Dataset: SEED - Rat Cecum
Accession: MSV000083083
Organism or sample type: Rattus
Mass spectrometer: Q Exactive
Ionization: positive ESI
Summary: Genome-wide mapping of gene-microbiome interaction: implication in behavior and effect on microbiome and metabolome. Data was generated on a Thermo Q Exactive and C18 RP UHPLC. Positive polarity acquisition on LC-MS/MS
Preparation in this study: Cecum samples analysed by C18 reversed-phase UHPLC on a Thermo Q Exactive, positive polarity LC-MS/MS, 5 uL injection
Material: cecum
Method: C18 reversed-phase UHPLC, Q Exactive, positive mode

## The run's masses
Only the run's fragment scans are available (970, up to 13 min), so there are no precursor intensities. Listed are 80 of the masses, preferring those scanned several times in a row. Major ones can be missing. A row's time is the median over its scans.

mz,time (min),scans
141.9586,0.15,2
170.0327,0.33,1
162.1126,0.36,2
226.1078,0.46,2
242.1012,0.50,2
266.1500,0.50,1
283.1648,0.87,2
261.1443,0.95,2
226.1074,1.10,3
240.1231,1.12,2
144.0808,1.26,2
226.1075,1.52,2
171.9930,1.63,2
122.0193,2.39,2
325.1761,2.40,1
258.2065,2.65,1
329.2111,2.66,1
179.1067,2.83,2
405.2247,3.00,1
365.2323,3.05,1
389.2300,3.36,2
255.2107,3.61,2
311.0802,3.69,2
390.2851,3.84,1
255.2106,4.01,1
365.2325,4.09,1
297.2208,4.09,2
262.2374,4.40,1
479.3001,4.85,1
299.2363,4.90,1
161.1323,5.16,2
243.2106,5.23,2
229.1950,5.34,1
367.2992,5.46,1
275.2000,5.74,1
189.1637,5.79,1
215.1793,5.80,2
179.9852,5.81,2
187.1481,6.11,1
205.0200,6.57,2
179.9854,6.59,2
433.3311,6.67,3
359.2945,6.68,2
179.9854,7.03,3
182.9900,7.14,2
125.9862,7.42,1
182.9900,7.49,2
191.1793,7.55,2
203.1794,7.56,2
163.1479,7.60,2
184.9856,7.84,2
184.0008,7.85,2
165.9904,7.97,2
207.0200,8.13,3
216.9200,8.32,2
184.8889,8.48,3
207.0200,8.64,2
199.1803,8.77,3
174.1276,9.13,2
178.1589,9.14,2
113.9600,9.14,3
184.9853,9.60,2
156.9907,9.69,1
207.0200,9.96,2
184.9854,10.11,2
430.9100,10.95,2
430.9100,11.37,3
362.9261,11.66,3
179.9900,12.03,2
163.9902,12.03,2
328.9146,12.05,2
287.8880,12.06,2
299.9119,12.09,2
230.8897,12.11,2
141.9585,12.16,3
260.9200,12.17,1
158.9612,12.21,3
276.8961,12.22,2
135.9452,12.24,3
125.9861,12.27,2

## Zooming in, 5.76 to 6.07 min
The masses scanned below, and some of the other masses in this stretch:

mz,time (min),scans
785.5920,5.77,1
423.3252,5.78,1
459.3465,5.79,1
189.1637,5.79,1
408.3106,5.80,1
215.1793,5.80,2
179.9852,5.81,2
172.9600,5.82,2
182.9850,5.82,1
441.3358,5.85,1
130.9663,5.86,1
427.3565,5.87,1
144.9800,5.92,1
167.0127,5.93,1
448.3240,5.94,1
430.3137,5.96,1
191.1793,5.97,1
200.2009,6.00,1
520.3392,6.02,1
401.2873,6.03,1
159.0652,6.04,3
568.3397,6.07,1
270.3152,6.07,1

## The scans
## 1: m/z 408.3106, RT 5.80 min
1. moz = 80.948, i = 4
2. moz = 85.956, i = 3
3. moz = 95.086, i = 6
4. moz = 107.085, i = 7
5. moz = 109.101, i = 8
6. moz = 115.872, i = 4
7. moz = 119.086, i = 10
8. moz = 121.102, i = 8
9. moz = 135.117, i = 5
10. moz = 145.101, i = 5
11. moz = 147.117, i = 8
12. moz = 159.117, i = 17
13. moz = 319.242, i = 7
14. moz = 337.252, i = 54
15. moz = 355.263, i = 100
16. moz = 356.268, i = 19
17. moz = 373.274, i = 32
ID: Tentatively 7alpha-hydroxy-3-oxo-5beta-cholan-24-oate, CC(CCC(=O)O)C1CCC2C3C(O)CC4CC(=O)CCC4(C)C3CCC12C or a related isomer (C24H38O4, [M+NH4]+). Confidence 0.66. Class: Steroids and steroid derivatives.
Peak assignments: 373.274 C24H37O3+ (loss of H2O + NH3); 355.263 C24H35O2+ (loss of 2 H2O + NH3); 337.252 C24H33O+; 319.242 C24H31+; 159.117 C12H15+; 147.117 C11H15+; 145.101 C11H13+; 135.117 C10H15+; 121.102 C9H13+; 119.086 C9H11+; 109.101 C8H13+; 107.085 C8H11+; 95.086 C7H11+

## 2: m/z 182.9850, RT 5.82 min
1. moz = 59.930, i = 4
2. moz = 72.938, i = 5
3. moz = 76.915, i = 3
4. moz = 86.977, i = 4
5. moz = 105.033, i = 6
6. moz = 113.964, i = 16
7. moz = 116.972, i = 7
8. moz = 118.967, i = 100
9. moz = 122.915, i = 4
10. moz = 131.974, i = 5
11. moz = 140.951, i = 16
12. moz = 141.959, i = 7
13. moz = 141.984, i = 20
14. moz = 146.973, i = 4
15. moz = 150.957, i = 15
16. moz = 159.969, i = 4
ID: Likely inorganic or metal-containing ion. Confidence 0.80.

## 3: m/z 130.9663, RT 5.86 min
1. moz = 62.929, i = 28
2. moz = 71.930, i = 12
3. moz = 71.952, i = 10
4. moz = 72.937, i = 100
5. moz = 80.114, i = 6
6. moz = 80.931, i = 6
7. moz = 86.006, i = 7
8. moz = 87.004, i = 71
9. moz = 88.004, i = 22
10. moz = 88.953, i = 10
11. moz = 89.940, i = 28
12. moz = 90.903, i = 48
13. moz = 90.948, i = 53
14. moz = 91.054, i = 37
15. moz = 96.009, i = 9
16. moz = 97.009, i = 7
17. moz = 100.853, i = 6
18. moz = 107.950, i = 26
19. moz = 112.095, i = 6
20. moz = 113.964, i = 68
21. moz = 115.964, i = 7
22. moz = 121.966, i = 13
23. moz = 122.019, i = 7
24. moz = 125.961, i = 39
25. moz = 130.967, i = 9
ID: Likely inorganic or metal-containing ion. Confidence 0.80.

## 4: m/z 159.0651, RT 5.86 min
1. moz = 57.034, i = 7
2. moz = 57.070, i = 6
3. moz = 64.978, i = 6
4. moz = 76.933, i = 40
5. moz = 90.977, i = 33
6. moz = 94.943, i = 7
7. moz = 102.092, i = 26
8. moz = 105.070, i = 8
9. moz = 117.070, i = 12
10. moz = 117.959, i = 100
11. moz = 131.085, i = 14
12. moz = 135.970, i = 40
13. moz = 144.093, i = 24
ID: Likely inorganic or metal-containing ion. This scan alone may not settle the call. Confidence 0.78.

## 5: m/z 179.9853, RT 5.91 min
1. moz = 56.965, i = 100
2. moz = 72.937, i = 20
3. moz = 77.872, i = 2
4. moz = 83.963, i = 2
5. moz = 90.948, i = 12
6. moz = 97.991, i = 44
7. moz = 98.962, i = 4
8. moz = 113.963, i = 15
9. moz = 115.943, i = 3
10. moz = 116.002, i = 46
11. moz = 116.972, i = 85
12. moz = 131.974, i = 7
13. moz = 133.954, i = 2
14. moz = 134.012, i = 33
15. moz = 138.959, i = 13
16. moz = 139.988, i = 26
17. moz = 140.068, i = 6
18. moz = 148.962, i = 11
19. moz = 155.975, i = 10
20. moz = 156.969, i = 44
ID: Likely inorganic or metal-containing ion. Confidence 0.80.

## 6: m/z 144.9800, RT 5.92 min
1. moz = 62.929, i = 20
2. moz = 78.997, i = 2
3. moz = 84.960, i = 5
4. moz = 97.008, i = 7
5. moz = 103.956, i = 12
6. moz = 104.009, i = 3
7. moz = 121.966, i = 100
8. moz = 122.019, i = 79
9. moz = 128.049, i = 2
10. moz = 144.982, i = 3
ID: Likely inorganic or metal-containing ion. Confidence 0.80.

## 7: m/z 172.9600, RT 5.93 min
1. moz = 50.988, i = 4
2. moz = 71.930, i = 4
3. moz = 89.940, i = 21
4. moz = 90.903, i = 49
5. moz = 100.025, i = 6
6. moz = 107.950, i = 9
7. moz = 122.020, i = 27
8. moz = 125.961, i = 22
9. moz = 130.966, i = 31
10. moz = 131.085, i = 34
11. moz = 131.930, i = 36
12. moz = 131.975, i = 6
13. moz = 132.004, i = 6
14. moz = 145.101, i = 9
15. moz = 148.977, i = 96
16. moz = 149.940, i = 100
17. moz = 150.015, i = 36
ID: Likely inorganic or metal-containing ion. Confidence 0.80.

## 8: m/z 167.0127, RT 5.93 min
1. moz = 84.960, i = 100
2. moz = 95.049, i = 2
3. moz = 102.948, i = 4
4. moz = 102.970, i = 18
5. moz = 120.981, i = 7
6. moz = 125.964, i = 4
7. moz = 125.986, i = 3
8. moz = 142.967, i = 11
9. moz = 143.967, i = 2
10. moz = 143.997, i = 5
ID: Likely inorganic or metal-containing ion. Confidence 0.80.

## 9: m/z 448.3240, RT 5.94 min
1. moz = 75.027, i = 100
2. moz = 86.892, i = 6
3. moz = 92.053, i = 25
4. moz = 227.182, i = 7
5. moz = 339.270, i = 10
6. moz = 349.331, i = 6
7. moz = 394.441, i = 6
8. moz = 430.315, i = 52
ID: Ion formula probably C27H46NO2S+. Confidence 0.58.
Peak assignments: 430.315 C27H44NOS+ (loss of H2O); 227.182 C14H27S+; 92.053 C3H10NS+; 75.027 C3H7S+
Candidates for C27H47NO3S [M+H-H2O]+, with the chance of each: CSCCNC(=O)CCC(C)C1CCC2C3C(O)CC4CC(O)CCC4(C)C3CCC12C: 0.41; CSCCNC(=O)CCC(C)C1CCC2C3CCC4CC(O)CCC4(C)C3CC(O)C12C: 0.05; none of these: 0.54

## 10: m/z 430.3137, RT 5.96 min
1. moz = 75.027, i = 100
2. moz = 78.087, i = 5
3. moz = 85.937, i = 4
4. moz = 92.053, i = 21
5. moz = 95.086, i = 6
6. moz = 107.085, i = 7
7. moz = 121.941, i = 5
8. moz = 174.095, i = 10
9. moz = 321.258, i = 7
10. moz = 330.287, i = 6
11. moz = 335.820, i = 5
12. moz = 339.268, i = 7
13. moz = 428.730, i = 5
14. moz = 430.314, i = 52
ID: Likely formula C27H47NO3S ([M+H-2H2O]+, ion C27H44NOS+). This scan alone may not settle the call. Confidence 0.76.
Peak assignments: 430.314 C27H44NOS+ (precursor); 339.268 C24H35O+ (loss of C3H9NS); 321.258 C24H33+; 174.095 C8H16NOS+; 107.085 C8H11+; 95.086 C7H11+; 92.053 C3H10NS+; 75.027 C3H7S+
Candidates for C27H47NO3S [M+H-2H2O]+, with the chance of each: CSCCNC(=O)CCC(C)C1CCC2C3C(O)CC4CC(O)CCC4(C)C3CCC12C: 0.17; CSCCNC(=O)CCC(C)C1CCC2C3CC(O)C4CC(O)CCC4(C)C3CCC12C (in silico): 0.08; CSCCNC(=O)CCC(C)C1CCC2C3CCC4CC(O)CCC4(C)C3CC(O)C12C: 0.03; none of these: 0.72

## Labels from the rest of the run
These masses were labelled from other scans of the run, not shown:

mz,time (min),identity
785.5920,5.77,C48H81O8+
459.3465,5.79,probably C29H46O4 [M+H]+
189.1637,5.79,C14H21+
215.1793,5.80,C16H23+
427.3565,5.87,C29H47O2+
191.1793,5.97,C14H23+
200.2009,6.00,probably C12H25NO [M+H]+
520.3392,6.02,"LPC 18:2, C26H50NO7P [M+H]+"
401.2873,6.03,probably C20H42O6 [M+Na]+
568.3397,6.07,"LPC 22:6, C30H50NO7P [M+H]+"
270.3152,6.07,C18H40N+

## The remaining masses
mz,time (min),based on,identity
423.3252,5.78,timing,probably [M+H-2H2O]+ of the molecule that gives 459.3465 (C29H46O4)
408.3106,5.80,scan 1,"tentatively 7alpha-hydroxy-3-oxo-5beta-cholan-24-oate or an isomer, C24H38O4 [M+NH4]+"
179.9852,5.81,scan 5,probably an inorganic or metal-containing ion
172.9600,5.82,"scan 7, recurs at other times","probably an inorganic or metal-containing ion (perhaps background, or a peak's tail)"
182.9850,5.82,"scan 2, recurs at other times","probably an inorganic or metal-containing ion (perhaps background, or a peak's tail)"
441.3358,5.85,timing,probably [M+H-H2O]+ of the molecule that gives 459.3465 (C29H46O4)
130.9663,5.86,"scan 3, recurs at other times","probably an inorganic or metal-containing ion (perhaps background, or a peak's tail)"
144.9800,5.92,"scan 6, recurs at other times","probably an inorganic or metal-containing ion (perhaps background, or a peak's tail)"
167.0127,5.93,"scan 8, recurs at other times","probably an inorganic or metal-containing ion (perhaps background, or a peak's tail)"
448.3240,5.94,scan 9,tentatively C27H46NO2S+
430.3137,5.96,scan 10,probably C27H47NO3S [M+H-2H2O]+
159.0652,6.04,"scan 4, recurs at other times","probably an inorganic or metal-containing ion (perhaps background, or a peak's tail)"

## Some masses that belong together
- At 5.79 min, 3 masses probably come from one molecule, C29H46O4: 459.3465 [M+H]+, 441.3358 [M+H-H2O]+ and 423.3252 [M+H-2H2O]+.